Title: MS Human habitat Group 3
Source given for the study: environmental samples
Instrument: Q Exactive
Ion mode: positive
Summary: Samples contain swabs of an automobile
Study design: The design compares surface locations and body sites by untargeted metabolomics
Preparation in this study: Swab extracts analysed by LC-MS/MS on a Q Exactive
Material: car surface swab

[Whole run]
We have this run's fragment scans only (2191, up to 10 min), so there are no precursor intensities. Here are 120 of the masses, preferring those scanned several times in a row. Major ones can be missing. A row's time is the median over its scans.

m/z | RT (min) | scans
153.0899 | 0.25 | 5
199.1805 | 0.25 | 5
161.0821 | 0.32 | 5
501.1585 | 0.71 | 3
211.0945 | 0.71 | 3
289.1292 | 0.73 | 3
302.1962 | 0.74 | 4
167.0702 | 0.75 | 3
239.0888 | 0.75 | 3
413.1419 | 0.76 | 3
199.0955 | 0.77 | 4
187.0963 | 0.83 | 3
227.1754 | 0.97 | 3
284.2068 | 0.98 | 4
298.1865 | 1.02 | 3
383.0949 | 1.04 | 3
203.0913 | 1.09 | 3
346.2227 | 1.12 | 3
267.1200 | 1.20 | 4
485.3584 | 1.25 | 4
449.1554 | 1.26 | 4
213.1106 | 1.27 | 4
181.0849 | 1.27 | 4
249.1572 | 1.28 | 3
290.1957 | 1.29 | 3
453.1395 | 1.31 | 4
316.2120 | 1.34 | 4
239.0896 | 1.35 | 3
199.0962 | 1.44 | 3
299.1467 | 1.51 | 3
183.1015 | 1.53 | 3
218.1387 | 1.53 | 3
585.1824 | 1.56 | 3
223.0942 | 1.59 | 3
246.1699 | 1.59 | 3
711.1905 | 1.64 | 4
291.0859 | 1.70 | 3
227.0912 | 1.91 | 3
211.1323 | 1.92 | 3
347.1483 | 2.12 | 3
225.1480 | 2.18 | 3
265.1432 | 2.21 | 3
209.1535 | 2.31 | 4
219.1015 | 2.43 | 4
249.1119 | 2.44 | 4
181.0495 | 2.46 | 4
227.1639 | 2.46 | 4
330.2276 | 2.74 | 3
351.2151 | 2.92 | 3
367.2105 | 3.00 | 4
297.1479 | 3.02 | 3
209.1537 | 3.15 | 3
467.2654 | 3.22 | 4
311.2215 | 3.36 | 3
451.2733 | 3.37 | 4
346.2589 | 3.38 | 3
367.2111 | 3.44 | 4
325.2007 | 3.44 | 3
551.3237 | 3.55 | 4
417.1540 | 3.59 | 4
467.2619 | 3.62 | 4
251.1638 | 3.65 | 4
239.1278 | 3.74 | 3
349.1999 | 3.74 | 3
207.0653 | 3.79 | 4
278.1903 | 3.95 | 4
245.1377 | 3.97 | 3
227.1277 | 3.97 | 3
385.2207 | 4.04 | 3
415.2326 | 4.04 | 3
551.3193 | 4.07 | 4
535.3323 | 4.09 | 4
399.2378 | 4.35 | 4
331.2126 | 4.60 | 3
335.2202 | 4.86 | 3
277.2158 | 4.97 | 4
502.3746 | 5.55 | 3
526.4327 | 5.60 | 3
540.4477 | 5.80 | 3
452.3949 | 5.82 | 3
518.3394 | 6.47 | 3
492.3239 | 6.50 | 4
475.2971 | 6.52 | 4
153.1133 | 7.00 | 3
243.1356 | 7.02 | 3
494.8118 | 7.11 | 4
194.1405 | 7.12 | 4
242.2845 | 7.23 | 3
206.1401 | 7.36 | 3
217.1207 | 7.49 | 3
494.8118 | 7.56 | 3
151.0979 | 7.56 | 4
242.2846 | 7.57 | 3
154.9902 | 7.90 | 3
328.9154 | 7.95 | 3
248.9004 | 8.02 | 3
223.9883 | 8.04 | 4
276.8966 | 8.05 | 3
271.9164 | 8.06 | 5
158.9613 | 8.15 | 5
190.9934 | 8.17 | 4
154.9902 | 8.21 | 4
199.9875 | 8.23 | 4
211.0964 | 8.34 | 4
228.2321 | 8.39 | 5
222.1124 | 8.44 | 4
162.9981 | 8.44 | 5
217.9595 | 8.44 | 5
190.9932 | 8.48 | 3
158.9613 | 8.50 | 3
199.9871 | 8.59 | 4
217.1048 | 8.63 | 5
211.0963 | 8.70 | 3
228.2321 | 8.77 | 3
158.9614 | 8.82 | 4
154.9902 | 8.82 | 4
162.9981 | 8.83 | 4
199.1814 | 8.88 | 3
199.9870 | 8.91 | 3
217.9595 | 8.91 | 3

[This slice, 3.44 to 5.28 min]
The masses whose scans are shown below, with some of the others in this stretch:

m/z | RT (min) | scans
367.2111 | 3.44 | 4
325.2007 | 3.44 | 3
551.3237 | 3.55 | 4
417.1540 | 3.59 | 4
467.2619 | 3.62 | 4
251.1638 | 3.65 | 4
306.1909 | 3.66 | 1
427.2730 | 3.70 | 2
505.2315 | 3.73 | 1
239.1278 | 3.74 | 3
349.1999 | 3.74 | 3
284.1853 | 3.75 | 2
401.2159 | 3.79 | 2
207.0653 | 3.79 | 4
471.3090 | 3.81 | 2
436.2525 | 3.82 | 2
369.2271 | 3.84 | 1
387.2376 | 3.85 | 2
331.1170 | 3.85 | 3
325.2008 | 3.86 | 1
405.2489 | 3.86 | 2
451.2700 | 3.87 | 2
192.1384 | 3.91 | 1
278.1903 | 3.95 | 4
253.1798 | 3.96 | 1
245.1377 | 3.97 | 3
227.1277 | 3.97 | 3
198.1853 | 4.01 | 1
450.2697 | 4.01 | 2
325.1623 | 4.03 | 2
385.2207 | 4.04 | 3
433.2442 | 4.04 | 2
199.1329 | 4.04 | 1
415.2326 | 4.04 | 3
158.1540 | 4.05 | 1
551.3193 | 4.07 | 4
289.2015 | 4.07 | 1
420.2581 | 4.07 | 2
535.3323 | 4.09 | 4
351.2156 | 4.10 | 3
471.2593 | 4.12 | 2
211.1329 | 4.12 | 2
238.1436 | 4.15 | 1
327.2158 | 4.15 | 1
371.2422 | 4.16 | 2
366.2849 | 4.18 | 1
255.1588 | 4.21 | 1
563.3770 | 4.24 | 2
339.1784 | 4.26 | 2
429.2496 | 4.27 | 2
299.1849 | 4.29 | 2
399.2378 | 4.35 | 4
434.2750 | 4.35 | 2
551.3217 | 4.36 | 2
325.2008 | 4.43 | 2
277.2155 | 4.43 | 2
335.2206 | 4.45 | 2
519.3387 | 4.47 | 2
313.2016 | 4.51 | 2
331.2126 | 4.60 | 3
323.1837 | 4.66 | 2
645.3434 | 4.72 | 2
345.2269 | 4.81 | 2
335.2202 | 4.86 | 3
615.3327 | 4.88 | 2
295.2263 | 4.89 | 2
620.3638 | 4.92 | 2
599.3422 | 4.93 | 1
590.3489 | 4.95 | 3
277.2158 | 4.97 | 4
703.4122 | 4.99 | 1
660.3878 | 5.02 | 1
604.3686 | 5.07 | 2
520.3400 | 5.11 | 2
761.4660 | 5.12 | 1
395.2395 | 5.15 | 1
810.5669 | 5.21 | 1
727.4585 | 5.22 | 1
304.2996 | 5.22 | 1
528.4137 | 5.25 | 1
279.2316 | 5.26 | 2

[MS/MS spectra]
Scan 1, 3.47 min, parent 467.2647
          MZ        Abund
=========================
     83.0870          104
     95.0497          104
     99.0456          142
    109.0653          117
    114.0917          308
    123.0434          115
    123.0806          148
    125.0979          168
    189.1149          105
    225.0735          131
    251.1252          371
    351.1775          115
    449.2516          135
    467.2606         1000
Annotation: By mass alone: 114.0917 C6H12NO+, 109.0653 C7H9O+, 95.0497 C6H7O+. Formula: undetermined. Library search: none.

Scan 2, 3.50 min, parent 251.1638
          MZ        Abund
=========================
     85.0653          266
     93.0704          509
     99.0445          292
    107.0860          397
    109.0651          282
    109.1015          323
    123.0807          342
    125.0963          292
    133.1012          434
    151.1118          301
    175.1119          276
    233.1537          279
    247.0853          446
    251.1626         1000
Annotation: Losses from the precursor: H2O to 233.1537. By mass alone: 151.1118 C10H15O+, 133.1012 C10H13+, 109.1015 C8H13+, 107.0860 C8H11+, 93.0704 C7H9+. Formula: undetermined. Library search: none.

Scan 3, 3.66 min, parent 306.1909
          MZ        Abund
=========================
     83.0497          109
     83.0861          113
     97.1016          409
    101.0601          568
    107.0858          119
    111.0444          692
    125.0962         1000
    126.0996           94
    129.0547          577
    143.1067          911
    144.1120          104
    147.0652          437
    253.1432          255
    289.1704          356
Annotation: [M+NH4]+ of C14H24O6; a weak lead is Mono(2-ethyl-5-carboxypentyl) adipate, CCC(CCCC(=O)O)COC(=O)CCCCC(=O)O or something close to it.
Chance of each structure for C14H24O6 [M+NH4]+: Mono(2-ethyl-5-carboxypentyl) adipate, CCC(CCCC(=O)O)COC(=O)CCCCC(=O)O (0.11); 2-hydroxy-2-(4-hydroxyheptyl)-1,3-dioxonane-4,9-dione, CCCC(O)CCCC1(O)OC(=O)CCCCC(=O)O1 (0.04); something else (0.85)

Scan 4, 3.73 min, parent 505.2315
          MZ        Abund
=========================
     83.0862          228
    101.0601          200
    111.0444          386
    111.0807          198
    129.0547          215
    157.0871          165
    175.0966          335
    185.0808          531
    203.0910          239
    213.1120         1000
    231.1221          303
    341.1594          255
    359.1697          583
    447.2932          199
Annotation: By mass alone: 129.0547 C6H9O3+, 111.0807 C7H11O+, 111.0444 C6H7O2+, 101.0601 C5H9O2+, 83.0862 C6H11+. Formula: undetermined. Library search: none.

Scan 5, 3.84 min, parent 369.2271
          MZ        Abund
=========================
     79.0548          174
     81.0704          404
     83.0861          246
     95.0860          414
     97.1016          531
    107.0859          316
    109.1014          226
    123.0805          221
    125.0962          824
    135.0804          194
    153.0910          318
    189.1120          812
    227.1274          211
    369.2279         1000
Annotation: The ion is C20H33O6+.

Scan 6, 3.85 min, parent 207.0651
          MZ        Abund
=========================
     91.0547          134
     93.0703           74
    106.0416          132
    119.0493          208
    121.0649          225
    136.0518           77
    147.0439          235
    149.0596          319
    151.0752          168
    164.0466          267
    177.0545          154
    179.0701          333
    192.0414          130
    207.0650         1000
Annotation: The ion is C11H11O4+.

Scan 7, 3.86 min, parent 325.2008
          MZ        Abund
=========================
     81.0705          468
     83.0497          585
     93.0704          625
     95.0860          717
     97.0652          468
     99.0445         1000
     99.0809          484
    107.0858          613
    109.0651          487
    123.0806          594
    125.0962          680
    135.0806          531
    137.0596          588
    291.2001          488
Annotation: C18H29O5+; most likely C18H28O5 as [M+H]+. No structure assigned.
Chance of each structure for C18H28O5 [M+H]+: Hymeglusin, CC(=CC(=O)O)C=C(C)CC(C)CCCCC1OC(=O)C1CO (0.09); CC12CC3OCCCC3OC1CC1OC3CCCOC3CC1O2 (0.05); something else (0.86)

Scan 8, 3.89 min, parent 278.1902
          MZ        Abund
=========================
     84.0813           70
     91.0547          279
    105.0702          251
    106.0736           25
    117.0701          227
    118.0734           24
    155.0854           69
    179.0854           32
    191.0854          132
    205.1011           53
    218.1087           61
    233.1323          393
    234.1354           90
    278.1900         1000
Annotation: [M+H]+ of Amitriptyline (C20H23N); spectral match. CN(C)CCC=C1c2ccccc2CCc2ccccc21

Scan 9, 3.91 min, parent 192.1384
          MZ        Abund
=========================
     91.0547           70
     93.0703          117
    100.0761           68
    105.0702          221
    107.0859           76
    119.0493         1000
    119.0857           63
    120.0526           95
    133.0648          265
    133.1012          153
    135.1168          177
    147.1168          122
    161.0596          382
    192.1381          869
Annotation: The ion is C12H18NO+.

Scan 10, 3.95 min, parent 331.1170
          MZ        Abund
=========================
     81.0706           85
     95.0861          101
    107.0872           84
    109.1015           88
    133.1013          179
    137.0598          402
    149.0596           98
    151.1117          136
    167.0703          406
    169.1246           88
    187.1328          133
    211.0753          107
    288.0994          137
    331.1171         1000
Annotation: C18H19O6+; most likely C18H18O6 as [M+H]+. No structure assigned.

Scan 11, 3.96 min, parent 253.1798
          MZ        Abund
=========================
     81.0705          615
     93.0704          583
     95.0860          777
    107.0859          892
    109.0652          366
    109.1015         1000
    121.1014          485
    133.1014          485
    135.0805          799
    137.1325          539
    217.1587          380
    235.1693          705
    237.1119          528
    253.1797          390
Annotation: C15H25O3+; most likely C15H24O3 as [M+H]+. No structure assigned.

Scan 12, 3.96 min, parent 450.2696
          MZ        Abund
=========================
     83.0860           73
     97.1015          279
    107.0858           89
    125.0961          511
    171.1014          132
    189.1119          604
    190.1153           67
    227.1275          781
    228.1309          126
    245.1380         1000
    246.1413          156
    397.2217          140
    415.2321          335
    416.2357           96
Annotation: Best ion formula, uncertain: C21H40NO9+.

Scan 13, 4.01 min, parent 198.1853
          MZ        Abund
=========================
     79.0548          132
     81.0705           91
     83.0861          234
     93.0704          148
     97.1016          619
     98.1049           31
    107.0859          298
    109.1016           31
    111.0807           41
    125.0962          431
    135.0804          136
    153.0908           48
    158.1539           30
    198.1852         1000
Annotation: The ion is C12H24NO+.

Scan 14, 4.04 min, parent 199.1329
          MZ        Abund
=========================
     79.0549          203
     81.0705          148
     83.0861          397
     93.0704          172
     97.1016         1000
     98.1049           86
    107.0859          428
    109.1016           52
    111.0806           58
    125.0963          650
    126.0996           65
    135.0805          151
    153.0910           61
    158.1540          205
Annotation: The ion is C11H19O3+.
Chance of each structure for C11H20O4 [M+H-H2O]+: azelaic acid monoethyl ester, CCOC(=O)CCCCCCCC(=O)O (0.30); something else (0.70)

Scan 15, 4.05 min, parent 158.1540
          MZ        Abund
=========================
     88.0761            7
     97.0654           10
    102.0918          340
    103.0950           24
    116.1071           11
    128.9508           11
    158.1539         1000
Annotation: C9H20NO+; most likely C9H19NO as [M+H]+. No structure assigned.

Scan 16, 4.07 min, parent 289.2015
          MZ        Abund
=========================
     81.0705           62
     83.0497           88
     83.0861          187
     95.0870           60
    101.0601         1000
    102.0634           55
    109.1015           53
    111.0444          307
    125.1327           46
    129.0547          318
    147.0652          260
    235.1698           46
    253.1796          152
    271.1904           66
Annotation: [M+H]+ of C15H28O5; a weak lead is 6-(9-hydroxynonoxy)-6-oxohexanoic acid, O=C(O)CCCCC(=O)OCCCCCCCCCO or something close to it.
Chance of each structure for C15H28O5 [M+H]+: 6-(9-hydroxynonoxy)-6-oxohexanoic acid, O=C(O)CCCCC(=O)OCCCCCCCCCO (0.37); something else (0.63)

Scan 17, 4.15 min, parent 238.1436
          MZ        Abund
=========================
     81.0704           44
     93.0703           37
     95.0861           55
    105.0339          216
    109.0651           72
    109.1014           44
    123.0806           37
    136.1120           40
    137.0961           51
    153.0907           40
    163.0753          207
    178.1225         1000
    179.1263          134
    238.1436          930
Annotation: The ion is C13H20NO3+.

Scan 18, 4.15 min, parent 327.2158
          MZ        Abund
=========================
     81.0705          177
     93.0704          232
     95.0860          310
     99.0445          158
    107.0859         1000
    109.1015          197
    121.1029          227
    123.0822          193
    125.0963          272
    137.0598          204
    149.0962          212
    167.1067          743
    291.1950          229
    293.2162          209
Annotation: C18H31O5+; most likely C18H30O5 as [M+H]+. No structure assigned.

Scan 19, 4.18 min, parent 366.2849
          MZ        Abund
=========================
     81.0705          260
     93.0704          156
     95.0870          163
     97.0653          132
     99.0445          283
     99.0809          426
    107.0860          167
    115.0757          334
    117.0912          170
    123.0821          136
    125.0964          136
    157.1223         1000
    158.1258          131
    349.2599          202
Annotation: C18H40NO6+; most likely C18H36O6 as [M+NH4]+. No structure assigned.
Chance of each structure for C18H36O6 [M+NH4]+: CC1COC(C)COC(C)COC(C)COC(C)COC(C)CO1 (0.07); 1,5,9,13,17,21-hexaoxacyclotetracosane, C1COCCCOCCCOCCCOCCCOCCCOC1 (0.04); C=CCOCC(C)OCC(C)OCC(C)OCC(C)OCC(C)O (0.04); something else (0.85)

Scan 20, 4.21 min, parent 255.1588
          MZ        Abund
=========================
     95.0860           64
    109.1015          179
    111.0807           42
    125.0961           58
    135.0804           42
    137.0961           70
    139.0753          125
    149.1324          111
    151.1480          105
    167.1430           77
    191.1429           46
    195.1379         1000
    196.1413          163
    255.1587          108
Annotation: The ion is C14H23O4+.

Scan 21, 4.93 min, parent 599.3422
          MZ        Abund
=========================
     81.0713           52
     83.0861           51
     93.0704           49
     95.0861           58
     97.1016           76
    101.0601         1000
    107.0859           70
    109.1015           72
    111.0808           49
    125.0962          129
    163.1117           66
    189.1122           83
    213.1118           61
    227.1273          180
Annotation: Best ion formula, uncertain: C31H51O11+.

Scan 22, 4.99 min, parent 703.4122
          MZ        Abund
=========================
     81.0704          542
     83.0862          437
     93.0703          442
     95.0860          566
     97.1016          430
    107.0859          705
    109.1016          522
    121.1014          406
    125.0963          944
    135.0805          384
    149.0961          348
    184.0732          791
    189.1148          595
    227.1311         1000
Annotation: By mass alone: 109.1016 C8H13+, 107.0859 C8H11+, 95.0860 C7H11+, 93.0703 C7H9+, 81.0704 C6H9+. Formula: undetermined. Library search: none.

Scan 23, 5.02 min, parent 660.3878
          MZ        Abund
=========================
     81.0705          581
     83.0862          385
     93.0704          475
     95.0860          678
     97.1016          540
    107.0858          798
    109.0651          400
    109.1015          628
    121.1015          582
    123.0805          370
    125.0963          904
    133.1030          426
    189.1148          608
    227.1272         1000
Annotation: By mass alone: 109.1015 C8H13+, 107.0858 C8H11+, 97.1016 C7H13+, 95.0860 C7H11+, 81.0705 C6H9+. Formula: undetermined. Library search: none.

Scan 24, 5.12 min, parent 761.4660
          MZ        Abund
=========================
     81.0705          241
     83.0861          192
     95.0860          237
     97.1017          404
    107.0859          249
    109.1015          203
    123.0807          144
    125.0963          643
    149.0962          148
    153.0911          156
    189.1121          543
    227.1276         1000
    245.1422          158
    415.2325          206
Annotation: By mass alone: 109.1015 C8H13+, 107.0859 C8H11+, 97.1017 C7H13+, 95.0860 C7H11+, 81.0705 C6H9+. Formula: undetermined. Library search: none.

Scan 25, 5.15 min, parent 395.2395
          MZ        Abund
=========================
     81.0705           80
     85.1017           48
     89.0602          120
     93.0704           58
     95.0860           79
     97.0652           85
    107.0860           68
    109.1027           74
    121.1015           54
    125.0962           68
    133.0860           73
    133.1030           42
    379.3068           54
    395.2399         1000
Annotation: C20H36NaO6+; most likely C20H36O6 as [M+Na]+. No structure assigned. This ion alone may not settle the call.

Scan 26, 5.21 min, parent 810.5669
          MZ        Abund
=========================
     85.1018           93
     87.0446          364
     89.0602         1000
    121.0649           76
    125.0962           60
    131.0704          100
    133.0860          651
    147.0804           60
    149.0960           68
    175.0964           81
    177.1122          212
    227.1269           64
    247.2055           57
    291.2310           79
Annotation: By mass alone: 133.0860 C6H13O3+, 131.0704 C6H11O3+, 89.0602 C4H9O2+, 87.0446 C4H7O2+, 85.1018 C6H13+. Formula: undetermined. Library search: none.

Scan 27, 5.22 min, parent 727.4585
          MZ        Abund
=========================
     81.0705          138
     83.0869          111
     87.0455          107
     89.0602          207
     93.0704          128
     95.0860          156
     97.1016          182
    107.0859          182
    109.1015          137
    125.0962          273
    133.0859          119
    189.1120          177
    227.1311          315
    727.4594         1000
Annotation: C37H68NaO12+; most likely C37H68O12 as [M+Na]+. No structure assigned. This ion alone may not settle the call.

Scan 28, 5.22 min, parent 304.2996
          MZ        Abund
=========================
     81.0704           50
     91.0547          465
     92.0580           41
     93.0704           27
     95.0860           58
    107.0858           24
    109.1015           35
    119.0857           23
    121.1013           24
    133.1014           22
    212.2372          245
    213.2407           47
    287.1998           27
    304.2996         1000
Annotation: Likely Benzododecinium, CCCCCCCCCCCC[N+](C)(C)Cc1ccccc1 or a close isomer (C21H38N, [M]+). Likely class: Benzene and substituted derivatives.

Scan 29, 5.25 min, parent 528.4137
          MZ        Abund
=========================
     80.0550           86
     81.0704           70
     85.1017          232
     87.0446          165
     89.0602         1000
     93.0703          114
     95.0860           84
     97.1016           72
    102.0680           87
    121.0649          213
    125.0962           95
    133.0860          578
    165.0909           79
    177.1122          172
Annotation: By mass alone: 133.0860 C6H13O3+, 121.0649 C8H9O+, 89.0602 C4H9O2+, 87.0446 C4H7O2+, 85.1017 C6H13+. Formula: undetermined. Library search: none.

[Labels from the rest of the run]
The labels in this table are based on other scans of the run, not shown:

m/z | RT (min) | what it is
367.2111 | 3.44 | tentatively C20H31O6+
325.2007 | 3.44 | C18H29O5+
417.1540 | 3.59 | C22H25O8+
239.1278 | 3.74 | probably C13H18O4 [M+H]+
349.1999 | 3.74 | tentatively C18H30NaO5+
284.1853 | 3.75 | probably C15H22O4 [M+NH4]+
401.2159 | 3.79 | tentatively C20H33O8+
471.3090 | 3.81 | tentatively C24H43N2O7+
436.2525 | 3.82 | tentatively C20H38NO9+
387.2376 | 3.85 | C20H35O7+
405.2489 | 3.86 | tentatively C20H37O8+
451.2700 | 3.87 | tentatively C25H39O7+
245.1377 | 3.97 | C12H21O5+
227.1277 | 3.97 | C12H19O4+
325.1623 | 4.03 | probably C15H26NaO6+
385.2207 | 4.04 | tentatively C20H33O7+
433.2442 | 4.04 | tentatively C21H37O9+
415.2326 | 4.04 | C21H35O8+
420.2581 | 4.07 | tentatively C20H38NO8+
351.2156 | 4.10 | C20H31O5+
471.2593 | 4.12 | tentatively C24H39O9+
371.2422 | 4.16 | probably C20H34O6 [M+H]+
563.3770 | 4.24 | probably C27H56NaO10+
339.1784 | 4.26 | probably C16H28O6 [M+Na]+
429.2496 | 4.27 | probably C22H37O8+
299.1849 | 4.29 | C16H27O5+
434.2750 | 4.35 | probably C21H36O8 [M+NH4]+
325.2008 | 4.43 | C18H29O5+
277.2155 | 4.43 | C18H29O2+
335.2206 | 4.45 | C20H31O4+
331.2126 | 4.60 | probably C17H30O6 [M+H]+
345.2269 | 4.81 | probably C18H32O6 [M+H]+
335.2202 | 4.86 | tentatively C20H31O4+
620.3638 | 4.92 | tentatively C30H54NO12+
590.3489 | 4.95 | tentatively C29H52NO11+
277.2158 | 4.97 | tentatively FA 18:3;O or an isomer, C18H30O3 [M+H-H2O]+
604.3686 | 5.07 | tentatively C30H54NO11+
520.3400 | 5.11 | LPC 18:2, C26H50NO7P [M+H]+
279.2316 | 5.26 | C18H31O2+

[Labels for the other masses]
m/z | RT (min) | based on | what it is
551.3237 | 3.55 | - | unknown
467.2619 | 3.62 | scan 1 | unknown
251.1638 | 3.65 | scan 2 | unknown
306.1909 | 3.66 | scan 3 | tentatively Mono(2-ethyl-5-carboxypentyl) adipate or an isomer, C14H24O6 [M+NH4]+, usually a lab contaminant
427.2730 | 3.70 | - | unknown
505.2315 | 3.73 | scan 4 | unknown
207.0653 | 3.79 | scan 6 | C11H11O4+
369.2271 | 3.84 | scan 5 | C20H33O6+
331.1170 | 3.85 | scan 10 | probably C18H18O6 [M+H]+
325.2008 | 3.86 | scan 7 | probably C18H28O5 [M+H]+
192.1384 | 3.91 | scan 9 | C12H18NO+
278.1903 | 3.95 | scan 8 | putatively Amitriptyline, C20H23N [M+H]+
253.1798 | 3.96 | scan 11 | probably C15H24O3 [M+H]+
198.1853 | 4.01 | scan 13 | C12H24NO+
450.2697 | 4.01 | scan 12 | tentatively C21H40NO9+
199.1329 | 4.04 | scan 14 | C11H19O3+
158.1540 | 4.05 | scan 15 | probably C9H19NO [M+H]+
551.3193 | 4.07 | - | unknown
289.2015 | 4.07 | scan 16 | tentatively 6-(9-hydroxynonoxy)-6-oxohexanoic acid or an isomer, C15H28O5 [M+H]+, usually a lab contaminant
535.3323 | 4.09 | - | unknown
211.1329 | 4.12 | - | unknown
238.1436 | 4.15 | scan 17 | C13H20NO3+
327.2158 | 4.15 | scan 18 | probably C18H30O5 [M+H]+
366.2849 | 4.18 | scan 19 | probably C18H36O6 [M+NH4]+
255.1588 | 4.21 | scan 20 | C14H23O4+
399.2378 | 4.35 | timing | probably [M+H-H2O]+ of the molecule that gives 434.2750 (C21H36O8)
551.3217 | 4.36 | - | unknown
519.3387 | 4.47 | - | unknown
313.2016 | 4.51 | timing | probably [M+H-H2O]+ of the molecule that gives 331.2126 (C17H30O6)
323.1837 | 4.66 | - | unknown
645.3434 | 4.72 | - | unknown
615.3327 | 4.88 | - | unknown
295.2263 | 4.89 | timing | probably [M+H]+ of the molecule that gives 277.2158 (tentatively FA 18:3;O or an isomer)
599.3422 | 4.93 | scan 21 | tentatively C31H51O11+
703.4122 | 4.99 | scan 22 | unknown
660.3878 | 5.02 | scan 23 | unknown
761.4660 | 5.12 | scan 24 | unknown
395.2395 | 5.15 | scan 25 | probably C20H36O6 [M+Na]+
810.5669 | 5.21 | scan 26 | unknown
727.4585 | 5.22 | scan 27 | probably C37H68O12 [M+Na]+
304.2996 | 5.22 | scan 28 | likely Benzododecinium or an isomer, C21H38N [M]+, usually a lab contaminant
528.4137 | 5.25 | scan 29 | unknown

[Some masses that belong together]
- At 4.35 min, 2 masses probably come from one molecule, C21H36O8: 434.2750 [M+NH4]+ and 399.2378 [M+H-H2O]+.
- At 4.60 min, 2 masses probably come from one molecule, C17H30O6: 331.2126 [M+H]+ and 313.2016 [M+H-H2O]+.
- At 4.97 min, 2 masses probably come from one molecule, tentatively FA 18:3;O or an isomer (C18H30O3): 277.2158 [M+H-H2O]+ and 295.2263 [M+H]+.